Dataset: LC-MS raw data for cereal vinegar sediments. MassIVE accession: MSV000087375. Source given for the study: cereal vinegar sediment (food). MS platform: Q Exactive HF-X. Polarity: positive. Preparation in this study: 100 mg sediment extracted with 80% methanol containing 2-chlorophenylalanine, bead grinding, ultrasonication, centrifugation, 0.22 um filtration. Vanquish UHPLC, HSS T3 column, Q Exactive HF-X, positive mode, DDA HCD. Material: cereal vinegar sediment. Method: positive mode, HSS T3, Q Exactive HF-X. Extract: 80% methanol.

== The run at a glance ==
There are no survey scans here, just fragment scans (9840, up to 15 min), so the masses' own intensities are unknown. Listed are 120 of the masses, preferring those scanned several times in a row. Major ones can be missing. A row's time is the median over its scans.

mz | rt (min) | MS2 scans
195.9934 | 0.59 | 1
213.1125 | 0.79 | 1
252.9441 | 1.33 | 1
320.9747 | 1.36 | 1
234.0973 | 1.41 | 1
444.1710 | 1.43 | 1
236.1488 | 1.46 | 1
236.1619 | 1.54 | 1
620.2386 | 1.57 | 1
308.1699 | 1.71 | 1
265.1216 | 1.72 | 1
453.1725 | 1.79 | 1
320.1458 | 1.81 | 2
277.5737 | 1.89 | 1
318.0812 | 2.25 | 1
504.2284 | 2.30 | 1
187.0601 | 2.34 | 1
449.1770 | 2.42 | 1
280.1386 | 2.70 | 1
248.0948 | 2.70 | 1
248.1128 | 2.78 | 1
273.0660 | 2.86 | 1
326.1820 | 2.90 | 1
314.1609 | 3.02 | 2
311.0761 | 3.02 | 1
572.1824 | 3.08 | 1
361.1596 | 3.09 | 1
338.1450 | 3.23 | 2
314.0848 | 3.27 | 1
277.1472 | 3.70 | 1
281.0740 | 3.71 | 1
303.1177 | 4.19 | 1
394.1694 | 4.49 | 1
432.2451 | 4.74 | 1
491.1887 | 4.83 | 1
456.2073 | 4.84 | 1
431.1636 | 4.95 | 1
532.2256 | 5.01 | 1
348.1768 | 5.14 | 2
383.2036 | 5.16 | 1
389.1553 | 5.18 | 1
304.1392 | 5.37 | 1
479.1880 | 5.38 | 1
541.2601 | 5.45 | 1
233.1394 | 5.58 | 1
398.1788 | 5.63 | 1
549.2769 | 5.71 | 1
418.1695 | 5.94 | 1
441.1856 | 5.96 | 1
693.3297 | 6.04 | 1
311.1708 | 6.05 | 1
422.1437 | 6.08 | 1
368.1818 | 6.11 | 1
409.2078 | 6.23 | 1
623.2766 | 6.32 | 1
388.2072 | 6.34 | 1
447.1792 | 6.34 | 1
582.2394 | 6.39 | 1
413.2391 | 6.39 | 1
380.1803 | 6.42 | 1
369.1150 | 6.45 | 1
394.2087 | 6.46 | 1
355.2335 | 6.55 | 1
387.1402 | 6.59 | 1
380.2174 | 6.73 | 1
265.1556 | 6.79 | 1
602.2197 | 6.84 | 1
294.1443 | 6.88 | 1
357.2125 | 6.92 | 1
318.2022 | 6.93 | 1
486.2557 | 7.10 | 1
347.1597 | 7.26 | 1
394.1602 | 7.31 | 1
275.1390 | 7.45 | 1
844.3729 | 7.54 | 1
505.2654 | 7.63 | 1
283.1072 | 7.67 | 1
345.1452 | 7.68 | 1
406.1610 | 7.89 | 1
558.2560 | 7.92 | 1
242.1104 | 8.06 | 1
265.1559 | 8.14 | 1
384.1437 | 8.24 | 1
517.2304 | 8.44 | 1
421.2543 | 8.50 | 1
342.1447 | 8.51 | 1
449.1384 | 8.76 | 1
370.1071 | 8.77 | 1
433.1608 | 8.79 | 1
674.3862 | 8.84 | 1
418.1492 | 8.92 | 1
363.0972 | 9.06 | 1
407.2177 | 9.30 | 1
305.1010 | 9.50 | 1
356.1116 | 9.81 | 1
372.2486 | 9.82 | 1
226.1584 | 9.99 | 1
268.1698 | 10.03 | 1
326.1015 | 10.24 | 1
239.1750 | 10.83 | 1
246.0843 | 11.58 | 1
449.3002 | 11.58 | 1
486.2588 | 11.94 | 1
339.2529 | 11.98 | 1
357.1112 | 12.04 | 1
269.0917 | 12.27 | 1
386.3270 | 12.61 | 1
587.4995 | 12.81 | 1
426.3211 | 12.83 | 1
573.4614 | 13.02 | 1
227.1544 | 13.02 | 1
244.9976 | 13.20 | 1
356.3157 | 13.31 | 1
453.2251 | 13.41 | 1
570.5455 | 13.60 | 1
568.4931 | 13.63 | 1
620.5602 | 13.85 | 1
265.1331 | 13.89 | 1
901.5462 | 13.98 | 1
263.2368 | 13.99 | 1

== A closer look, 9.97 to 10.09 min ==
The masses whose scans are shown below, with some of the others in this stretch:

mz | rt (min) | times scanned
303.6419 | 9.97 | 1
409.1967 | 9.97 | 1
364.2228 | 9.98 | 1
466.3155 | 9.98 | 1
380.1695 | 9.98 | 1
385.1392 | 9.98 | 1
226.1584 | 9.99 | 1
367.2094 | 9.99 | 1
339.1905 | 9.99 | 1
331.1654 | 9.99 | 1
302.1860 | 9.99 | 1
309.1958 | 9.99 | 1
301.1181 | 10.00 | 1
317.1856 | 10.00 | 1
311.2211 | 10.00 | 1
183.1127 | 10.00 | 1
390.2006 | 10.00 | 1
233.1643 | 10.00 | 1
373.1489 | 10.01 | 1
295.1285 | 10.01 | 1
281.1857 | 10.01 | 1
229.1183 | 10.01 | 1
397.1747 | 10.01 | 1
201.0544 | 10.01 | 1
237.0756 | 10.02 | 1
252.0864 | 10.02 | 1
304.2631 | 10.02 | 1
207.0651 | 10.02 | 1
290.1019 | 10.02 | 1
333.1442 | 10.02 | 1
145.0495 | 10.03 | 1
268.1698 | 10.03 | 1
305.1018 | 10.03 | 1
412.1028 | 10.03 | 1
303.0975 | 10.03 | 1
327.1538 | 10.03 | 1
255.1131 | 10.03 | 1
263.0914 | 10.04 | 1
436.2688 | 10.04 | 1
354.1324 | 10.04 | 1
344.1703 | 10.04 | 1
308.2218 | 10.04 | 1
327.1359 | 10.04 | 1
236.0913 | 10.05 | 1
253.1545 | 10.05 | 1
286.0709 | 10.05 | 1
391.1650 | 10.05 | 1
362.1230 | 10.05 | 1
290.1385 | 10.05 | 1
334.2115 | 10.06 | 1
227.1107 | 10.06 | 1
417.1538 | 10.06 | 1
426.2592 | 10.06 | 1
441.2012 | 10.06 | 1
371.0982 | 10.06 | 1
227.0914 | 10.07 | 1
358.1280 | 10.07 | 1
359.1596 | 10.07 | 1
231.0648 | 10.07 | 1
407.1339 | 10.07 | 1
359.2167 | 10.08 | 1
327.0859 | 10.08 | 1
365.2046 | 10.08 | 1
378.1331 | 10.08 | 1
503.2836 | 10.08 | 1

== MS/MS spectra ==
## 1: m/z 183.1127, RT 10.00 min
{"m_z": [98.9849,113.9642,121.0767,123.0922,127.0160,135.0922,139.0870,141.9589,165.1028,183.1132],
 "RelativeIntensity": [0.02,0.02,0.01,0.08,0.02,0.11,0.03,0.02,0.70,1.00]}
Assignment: The ion is C9H15N2O2+.
Peak formulas, by exact mass: 183.1132 = C9H15N2O2+ (precursor); 165.1028 = C9H13N2O+ (loss of H2O); 139.0870 = C7H11N2O+ (loss of C2H4O); 135.0922 = C8H11N2+ (loss of CH4O2); 123.0922 = C7H11N2+ (loss of C2H4O2)

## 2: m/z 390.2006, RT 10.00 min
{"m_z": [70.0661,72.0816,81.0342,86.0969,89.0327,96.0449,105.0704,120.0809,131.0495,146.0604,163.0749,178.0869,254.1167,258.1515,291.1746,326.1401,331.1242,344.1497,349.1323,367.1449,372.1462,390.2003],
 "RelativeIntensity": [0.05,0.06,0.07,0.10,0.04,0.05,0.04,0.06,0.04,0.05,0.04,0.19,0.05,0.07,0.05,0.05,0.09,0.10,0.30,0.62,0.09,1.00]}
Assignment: By mass alone: 120.0809 C8H10N+, 105.0704 C8H9+, 96.0449 C5H6NO+, 86.0969 C5H12N+, 81.0342 C5H5O+, 72.0816 C4H10N+. Commonly read as 86.0969 (leucine or isoleucine immonium), though other structures fit. No confident formula. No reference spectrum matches.

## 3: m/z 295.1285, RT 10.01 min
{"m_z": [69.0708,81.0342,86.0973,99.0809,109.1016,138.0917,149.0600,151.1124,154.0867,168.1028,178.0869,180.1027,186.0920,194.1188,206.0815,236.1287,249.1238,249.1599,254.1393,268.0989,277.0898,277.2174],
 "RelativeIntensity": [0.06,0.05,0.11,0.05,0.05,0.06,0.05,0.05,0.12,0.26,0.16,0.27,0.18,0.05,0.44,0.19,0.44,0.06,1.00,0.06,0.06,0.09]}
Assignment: C14H19N2O5+; most likely C14H18N2O5 as [M+H]+. No structure assigned.
Peak formulas, by exact mass: 249.1238 = C13H17N2O3+ (loss of CH2O2); 236.1287 = C13H18NO3+ (loss of CHNO2); 206.0815 = C11H12NO3+ (loss of C3H7NO2); 194.1188 = C11H16NO2+; 186.0920 = C12H12NO+; 180.1027 = C10H14NO2+; 178.0869 = C10H12NO2+; 168.1028 = C9H14NO2+; 154.0867 = C8H12NO2+; 151.1124 = C10H15O+; 149.0600 = C9H9O2+; 138.0917 = C8H12NO+; 109.1016 = C8H13+; 99.0809 = C6H11O+; 86.0973 = C5H12N+; 81.0342 = C5H5O+; 69.0708 = C5H9+

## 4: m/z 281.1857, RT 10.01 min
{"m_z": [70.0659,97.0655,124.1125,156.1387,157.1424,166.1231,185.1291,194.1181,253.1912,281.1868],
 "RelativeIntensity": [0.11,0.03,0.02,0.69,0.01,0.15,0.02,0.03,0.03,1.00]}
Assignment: C15H25N2O3+; most likely C15H24N2O3 as [M+H]+. No structure assigned. Class: Carboxylic acids and derivatives.
Peak formulas, by exact mass: 281.1868 = C15H25N2O3+ (precursor); 166.1231 = C10H16NO+; 156.1387 = C9H18NO+; 97.0655 = C6H9O+; 70.0659 = C4H8N+

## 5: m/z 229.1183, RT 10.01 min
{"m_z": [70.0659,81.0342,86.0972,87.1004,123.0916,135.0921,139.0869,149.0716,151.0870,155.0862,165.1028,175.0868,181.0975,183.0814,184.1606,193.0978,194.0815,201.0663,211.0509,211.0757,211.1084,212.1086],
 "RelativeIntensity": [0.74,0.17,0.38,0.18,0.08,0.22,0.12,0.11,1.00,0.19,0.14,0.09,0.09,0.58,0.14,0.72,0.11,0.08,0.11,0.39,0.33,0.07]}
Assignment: C10H17N2O4+; most likely C10H16N2O4 as [M+H]+. No structure assigned.
Peak formulas, by exact mass: 211.1084 = C10H15N2O3+ (loss of H2O); 194.0815 = C10H12NO3+ (loss of H2O + NH3); 193.0978 = C10H13N2O2+ (loss of 2 H2O); 181.0975 = C9H13N2O2+ (loss of CH4O2); 175.0868 = C10H11N2O+ (loss of 3 H2O); 165.1028 = C9H13N2O+ (loss of CH2O2 + H2O); 151.0870 = C8H11N2O+ (loss of C2H6O3); 149.0716 = C8H9N2O+; 139.0869 = C7H11N2O+ (loss of C3H6O3); 135.0921 = C8H11N2+ (loss of C2H6O4); 123.0916 = C7H11N2+; 86.0972 = C5H12N+; 81.0342 = C5H5O+; 70.0659 = C4H8N+

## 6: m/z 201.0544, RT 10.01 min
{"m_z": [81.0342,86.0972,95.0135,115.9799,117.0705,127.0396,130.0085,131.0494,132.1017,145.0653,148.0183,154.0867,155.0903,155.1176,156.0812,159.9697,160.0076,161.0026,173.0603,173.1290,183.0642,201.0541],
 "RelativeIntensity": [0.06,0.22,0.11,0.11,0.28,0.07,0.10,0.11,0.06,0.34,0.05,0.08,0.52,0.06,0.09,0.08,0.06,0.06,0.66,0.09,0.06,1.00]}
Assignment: Losses from the precursor: CO to 173.0603. By mass alone: 154.0867 C8H12NO2+, 127.0396 C6H7O3+, 117.0705 C9H9+, 95.0135 C5H3O2+, 81.0342 C5H5O+. No confident formula. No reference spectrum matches.

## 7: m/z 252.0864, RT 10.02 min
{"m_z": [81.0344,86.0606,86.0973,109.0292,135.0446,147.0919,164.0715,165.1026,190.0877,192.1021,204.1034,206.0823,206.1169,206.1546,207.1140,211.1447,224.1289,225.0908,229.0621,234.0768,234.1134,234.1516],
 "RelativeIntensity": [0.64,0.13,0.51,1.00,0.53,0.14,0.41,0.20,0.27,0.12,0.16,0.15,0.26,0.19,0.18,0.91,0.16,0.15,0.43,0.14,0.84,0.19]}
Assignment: C12H14NO5+; most likely C12H13NO5 as [M+H]+. No structure assigned.

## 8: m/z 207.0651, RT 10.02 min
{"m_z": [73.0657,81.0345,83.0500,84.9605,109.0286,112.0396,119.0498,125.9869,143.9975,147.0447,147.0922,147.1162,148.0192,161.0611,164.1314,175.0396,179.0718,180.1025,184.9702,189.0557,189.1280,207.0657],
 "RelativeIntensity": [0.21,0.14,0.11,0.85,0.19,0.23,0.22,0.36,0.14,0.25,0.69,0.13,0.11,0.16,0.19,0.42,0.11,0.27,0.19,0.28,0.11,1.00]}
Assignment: Tentative composition C11H11O4+.

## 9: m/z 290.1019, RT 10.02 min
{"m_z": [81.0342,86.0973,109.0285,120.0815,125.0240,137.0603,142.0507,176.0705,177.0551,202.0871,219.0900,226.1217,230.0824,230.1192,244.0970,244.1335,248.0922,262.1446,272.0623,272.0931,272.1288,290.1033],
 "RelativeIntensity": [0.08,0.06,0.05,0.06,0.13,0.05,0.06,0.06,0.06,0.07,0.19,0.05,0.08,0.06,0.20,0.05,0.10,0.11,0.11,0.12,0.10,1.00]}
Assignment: The ion is C15H16NO5+. Class: Carboxylic acids and derivatives.
Peak formulas, by exact mass: 290.1033 = C15H16NO5+ (precursor); 272.0931 = C15H14NO4+ (loss of H2O); 248.0922 = C13H14NO4+ (loss of C2H2O); 244.0970 = C14H14NO3+ (loss of CH2O2); 230.0824 = C13H12NO3+ (loss of C2H4O2); 219.0900 = C12H13NO3+•; 202.0871 = C12H12NO2+ (loss of C3H4O3); 177.0551 = C10H9O3+; 176.0705 = C10H10NO2+; 142.0507 = C6H8NO3+; 137.0603 = C8H9O2+; 125.0240 = C6H5O3+; 120.0815 = C8H10N+; 109.0285 = C6H5O2+; 81.0342 = C5H5O+

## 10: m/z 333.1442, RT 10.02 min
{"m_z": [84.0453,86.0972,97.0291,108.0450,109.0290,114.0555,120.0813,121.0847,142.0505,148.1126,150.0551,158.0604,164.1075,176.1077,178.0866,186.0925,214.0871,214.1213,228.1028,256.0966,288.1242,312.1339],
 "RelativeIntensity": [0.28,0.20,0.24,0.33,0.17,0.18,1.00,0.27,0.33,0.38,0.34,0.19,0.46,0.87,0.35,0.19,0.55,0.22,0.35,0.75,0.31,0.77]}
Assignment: Tentative composition C17H21N2O5+.
Peak formulas, by exact mass: 288.1242 = C16H18NO4+ (loss of CH3NO); 228.1028 = C14H14NO2+; 214.0871 = C13H12NO2+; 186.0925 = C12H12NO+; 178.0866 = C10H12NO2+; 176.1077 = C11H14NO+; 164.1075 = C10H14NO+; 158.0604 = C10H8NO+; 150.0551 = C8H8NO2+; 148.1126 = C10H14N+; 142.0505 = C6H8NO3+; 120.0813 = C8H10N+; 114.0555 = C5H8NO2+; 109.0290 = C6H5O2+; 108.0450 = C6H6NO+; 97.0291 = C5H5O2+; 86.0972 = C5H12N+; 84.0453 = C4H6NO+

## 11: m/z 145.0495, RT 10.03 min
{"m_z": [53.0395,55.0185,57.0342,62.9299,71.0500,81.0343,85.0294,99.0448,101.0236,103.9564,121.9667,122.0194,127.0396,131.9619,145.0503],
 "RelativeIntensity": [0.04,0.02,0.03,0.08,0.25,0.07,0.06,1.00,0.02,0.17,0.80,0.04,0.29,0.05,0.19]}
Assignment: The ion is C6H9O4+.
Peak formulas, by exact mass: 145.0503 = C6H9O4+ (precursor); 127.0396 = C6H7O3+ (loss of H2O); 99.0448 = C5H7O2+ (loss of CH2O2); 85.0294 = C4H5O2+ (loss of C2H4O2); 81.0343 = C5H5O+ (loss of CH2O2 + H2O); 71.0500 = C4H7O+ (loss of C2H2O3); 53.0395 = C4H5+ (loss of C2H4O4)

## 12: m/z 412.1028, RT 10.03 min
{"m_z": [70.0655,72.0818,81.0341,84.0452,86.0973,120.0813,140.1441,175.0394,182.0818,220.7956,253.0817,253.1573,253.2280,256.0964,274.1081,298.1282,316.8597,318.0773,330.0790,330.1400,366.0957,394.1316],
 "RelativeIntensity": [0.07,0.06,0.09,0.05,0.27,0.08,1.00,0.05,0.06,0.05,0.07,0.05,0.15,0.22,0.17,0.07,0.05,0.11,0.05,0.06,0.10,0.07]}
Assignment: By mass alone: 140.1441 C9H18N+, 120.0813 C8H10N+, 86.0973 C5H12N+, 84.0452 C4H6NO+, 81.0341 C5H5O+, 70.0655 C4H8N+. Commonly read as 86.0973 (leucine or isoleucine immonium), though other structures fit. No confident formula. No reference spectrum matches.

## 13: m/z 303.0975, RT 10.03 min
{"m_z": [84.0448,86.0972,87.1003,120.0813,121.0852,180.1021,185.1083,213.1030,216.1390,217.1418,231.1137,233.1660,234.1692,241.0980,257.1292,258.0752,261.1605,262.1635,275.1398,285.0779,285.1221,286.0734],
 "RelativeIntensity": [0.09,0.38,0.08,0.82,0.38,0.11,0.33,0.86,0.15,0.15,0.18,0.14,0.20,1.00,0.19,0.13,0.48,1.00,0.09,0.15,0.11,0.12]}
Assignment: The ion is C15H15N2O5+. Another ion of the same compound would help confirm this.

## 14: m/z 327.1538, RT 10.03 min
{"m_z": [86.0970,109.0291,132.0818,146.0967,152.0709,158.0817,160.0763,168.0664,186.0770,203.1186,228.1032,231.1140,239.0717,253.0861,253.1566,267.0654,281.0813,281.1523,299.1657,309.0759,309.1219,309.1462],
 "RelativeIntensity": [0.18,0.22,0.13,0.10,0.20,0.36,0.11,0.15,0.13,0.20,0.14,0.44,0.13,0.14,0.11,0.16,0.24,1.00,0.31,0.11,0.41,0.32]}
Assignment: By mass alone: 158.0817 C7H12NO3+, 152.0709 C8H10NO2+, 146.0967 C10H12N+, 132.0818 C9H10N+, 109.0291 C6H5O2+, 86.0970 C5H12N+. Commonly read as 86.0970 (leucine or isoleucine immonium), though other structures fit. No confident formula. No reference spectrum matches.

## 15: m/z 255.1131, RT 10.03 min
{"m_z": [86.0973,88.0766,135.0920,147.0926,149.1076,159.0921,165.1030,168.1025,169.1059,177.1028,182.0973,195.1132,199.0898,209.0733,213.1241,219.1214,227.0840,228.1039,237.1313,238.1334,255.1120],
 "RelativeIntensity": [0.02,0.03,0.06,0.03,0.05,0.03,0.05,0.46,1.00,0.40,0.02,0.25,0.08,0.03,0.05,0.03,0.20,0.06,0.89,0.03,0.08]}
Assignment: Losses from the precursor: C2H4 to 227.0840. By mass alone: 135.0920 C8H11N2+. No confident formula. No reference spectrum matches.

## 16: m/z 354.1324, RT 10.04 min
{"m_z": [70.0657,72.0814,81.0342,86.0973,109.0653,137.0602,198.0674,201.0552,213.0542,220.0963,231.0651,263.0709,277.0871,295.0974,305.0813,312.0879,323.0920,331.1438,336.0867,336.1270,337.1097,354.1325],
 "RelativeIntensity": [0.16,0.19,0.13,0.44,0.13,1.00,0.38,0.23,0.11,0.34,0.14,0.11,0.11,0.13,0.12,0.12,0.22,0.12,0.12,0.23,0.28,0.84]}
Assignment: Losses from the precursor: CH5N to 323.0920, C3H6 to 312.0879, C3H9NO2 to 263.0709. Ranked ion formulas (unconfirmed): C12H24N3O7S+ 0.66. Under C12H24N3O7S+: peaks explained: 323.0920 C11H19N2O7S+, 312.0879 C9H18N3O7S+, 305.0813 C11H17N2O6S+, 295.0974 C10H19N2O6S+, 277.0871 C10H17N2O5S+, 263.0709 C9H15N2O5S+, 231.0651 C5H15N2O6S+, 213.0542 C5H13N2O5S+, 201.0552 C4H13N2O5S+, 137.0602 C8H9O2+, 109.0653 C7H9O+, 86.0973 C5H12N+, 81.0342 C5H5O+, 72.0814 C4H10N+, 70.0657 C4H8N+. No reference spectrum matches.

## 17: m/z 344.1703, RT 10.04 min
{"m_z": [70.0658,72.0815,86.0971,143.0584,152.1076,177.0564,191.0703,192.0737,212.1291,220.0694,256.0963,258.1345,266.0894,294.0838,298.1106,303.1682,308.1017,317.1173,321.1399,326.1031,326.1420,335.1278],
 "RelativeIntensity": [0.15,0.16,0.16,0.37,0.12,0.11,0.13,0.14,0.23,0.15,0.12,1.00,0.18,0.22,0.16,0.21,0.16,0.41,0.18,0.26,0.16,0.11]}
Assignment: Losses from the precursor: C5H8O4 to 212.1291. By mass alone: 152.1076 C9H14NO+, 86.0971 C5H12N+, 72.0815 C4H10N+, 70.0658 C4H8N+. Commonly read as 86.0971 (leucine or isoleucine immonium), 70.0658 (proline immonium), though other structures fit. No confident formula. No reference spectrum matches.

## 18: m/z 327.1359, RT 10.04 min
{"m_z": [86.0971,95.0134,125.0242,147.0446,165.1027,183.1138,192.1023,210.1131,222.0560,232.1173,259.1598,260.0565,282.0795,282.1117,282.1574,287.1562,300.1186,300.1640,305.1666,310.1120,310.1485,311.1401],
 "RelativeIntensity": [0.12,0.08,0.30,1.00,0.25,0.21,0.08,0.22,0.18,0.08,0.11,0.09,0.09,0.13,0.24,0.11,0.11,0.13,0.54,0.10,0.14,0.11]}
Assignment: By mass alone: 165.1027 C9H13N2O+, 125.0242 C6H5O3+, 95.0134 C5H3O2+, 86.0971 C5H12N+. No confident formula. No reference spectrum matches.

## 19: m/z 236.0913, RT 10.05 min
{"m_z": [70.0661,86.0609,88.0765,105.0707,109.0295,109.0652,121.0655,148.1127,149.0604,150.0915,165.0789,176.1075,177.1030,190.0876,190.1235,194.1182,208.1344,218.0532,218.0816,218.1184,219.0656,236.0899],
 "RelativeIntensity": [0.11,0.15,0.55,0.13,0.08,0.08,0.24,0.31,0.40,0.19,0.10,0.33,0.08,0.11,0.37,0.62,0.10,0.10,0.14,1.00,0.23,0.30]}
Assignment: Tentative composition C12H14NO4+.
Peak formulas, by exact mass: 219.0656 = C12H11O4+ (loss of NH3); 218.0816 = C12H12NO3+ (loss of H2O); 190.0876 = C11H12NO2+ (loss of CH2O2); 165.0789 = C9H11NO2+•; 150.0915 = C9H12NO+ (loss of C3H2O3); 149.0604 = C9H9O2+ (loss of C3H5NO2); 148.1127 = C10H14N+ (loss of C2O4); 121.0655 = C8H9O+; 109.0652 = C7H9O+; 109.0295 = C6H5O2+; 105.0707 = C8H9+; 88.0765 = C4H10NO+; 86.0609 = C4H8NO+; 70.0661 = C4H8N+

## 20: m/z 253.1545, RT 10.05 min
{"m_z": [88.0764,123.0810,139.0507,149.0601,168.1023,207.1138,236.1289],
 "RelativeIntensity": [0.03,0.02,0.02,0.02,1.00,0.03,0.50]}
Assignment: The ion is C13H21N2O3+.
Peak formulas, by exact mass: 236.1289 = C13H18NO3+ (loss of NH3); 168.1023 = C9H14NO2+ (loss of C4H7NO)

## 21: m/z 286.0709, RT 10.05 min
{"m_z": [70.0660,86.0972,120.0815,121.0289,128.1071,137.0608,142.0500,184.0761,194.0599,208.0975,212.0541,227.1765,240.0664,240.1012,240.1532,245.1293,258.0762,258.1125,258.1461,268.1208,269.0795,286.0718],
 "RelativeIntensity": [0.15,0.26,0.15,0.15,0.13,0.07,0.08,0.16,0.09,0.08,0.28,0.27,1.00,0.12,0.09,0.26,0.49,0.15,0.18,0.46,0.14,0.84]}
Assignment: The ion is C15H12NO5+.

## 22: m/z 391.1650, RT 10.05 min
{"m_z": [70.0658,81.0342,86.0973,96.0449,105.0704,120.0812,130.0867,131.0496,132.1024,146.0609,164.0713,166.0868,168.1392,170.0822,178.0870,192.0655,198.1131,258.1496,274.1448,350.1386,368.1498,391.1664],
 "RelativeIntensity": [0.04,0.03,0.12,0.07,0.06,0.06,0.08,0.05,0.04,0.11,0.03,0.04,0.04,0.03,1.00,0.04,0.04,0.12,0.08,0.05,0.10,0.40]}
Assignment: Ranked ion formulas (unconfirmed): C23H23N2O4+ 0.65. If right, neutral C23H22N2O4, [M+H]+. Under C23H23N2O4+: fragments: 192.0655 C10H10NO3+, 178.0870 C10H12NO2+, 166.0868 C9H12NO2+, 146.0609 C9H8NO+, 131.0496 C9H7O+, 130.0867 C6H12NO2+, 120.0812 C8H10N+, 105.0704 C8H9+, 96.0449 C5H6NO+, 86.0973 C5H12N+. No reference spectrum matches.

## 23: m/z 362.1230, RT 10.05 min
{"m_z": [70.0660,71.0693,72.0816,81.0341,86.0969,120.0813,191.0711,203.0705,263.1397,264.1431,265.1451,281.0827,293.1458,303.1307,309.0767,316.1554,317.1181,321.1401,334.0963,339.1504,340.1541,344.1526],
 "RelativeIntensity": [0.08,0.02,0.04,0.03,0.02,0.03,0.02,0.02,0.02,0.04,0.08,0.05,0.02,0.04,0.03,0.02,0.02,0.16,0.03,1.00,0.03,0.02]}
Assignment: Tentative composition C18H20NO7+. This scan alone may not settle the call. Some main peaks are unassigned, so the spectrum may be mixed.

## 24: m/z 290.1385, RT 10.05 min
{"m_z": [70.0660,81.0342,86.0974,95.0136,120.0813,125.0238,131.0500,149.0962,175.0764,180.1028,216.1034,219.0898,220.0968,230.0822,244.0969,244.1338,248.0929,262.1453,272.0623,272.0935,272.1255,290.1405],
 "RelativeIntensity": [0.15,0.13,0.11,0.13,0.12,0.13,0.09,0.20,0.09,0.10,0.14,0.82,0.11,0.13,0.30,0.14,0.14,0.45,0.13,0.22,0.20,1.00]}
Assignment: The ion is C16H20NO4+.
Peak formulas, by exact mass: 290.1405 = C16H20NO4+ (precursor); 262.1453 = C15H20NO3+ (loss of CO); 248.0929 = C13H14NO4+ (loss of C3H6); 244.1338 = C15H18NO2+ (loss of CH2O2); 230.0822 = C13H12NO3+ (loss of C3H8O); 219.0898 = C12H13NO3+•; 216.1034 = C13H14NO2+ (loss of C3H6O2); 180.1028 = C10H14NO2+; 175.0764 = C11H11O2+; 149.0962 = C10H13O+; 131.0500 = C9H7O+; 125.0238 = C6H5O3+; 120.0813 = C8H10N+; 95.0136 = C5H3O2+; 86.0974 = C5H12N+; 81.0342 = C5H5O+; 70.0660 = C4H8N+

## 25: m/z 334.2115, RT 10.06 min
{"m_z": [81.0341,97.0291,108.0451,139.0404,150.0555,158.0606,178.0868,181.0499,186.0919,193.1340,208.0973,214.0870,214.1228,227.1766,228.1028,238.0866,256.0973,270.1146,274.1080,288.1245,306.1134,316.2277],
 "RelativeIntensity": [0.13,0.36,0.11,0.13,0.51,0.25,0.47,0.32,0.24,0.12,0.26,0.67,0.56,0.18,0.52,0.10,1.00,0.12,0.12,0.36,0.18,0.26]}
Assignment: By mass alone: 108.0451 C6H6NO+, 97.0291 C5H5O2+, 81.0341 C5H5O+. No confident formula. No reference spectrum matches.

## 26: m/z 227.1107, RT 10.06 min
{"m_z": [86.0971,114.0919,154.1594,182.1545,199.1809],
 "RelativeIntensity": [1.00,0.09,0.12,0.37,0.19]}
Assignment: C11H16NO4+; most likely C11H15NO4 as [M+H]+. No structure assigned. What was isolated is the M+1 isotope of that ion.

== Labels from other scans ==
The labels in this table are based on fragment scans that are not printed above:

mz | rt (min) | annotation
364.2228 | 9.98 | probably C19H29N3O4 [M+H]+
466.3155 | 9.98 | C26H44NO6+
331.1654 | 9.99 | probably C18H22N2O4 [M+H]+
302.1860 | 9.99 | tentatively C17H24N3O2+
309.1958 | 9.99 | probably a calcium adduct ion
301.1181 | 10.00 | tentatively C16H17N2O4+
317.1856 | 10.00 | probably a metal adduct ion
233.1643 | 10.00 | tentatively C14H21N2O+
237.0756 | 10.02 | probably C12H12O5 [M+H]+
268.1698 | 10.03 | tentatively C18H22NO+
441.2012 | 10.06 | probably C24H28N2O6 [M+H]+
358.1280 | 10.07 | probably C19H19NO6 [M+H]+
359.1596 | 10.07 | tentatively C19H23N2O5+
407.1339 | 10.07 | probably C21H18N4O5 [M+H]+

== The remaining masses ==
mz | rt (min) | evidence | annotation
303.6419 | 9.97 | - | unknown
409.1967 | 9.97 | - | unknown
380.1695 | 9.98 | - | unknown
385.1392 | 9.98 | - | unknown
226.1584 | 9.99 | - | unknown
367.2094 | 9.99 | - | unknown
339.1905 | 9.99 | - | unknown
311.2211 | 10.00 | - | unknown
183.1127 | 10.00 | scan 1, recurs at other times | C9H15N2O2+ (perhaps background, or a peak's tail)
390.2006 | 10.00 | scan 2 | unknown
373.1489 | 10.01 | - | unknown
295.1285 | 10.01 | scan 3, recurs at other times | probably C14H18N2O5 [M+H]+ (perhaps background, or a peak's tail)
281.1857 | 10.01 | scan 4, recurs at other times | probably C15H24N2O3 [M+H]+ (perhaps background, or a peak's tail)
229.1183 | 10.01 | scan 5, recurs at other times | probably C10H16N2O4 [M+H]+ (perhaps background, or a peak's tail)
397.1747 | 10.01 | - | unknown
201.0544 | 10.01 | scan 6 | unknown
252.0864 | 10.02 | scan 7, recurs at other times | probably C12H13NO5 [M+H]+ (perhaps background, or a peak's tail)
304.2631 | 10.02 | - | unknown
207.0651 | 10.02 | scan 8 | tentatively C11H11O4+
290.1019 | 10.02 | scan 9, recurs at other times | C15H16NO5+ (perhaps background, or a peak's tail)
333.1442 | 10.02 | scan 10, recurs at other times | tentatively C17H21N2O5+ (perhaps background, or a peak's tail)
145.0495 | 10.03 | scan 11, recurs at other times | C6H9O4+ (perhaps background, or a peak's tail)
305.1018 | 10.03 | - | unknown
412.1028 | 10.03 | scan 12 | unknown
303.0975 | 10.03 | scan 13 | probably C15H15N2O5+
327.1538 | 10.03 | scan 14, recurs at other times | unknown (perhaps background, or a peak's tail)
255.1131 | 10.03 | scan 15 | unknown
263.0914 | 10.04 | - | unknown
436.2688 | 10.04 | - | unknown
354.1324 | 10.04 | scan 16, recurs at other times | unknown (perhaps background, or a peak's tail)
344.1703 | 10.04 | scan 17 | unknown
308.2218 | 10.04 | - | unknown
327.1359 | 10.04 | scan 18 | unknown
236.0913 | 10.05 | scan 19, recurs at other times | tentatively C12H14NO4+ (perhaps background, or a peak's tail)
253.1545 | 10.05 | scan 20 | C13H21N2O3+
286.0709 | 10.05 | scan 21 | probably C15H12NO5+
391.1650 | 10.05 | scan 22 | unknown
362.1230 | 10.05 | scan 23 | tentatively C18H20NO7+ (the spectrum may be mixed)
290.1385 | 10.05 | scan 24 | C16H20NO4+
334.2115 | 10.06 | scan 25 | unknown
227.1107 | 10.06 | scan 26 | perhaps an isotope peak of C11H16NO4+
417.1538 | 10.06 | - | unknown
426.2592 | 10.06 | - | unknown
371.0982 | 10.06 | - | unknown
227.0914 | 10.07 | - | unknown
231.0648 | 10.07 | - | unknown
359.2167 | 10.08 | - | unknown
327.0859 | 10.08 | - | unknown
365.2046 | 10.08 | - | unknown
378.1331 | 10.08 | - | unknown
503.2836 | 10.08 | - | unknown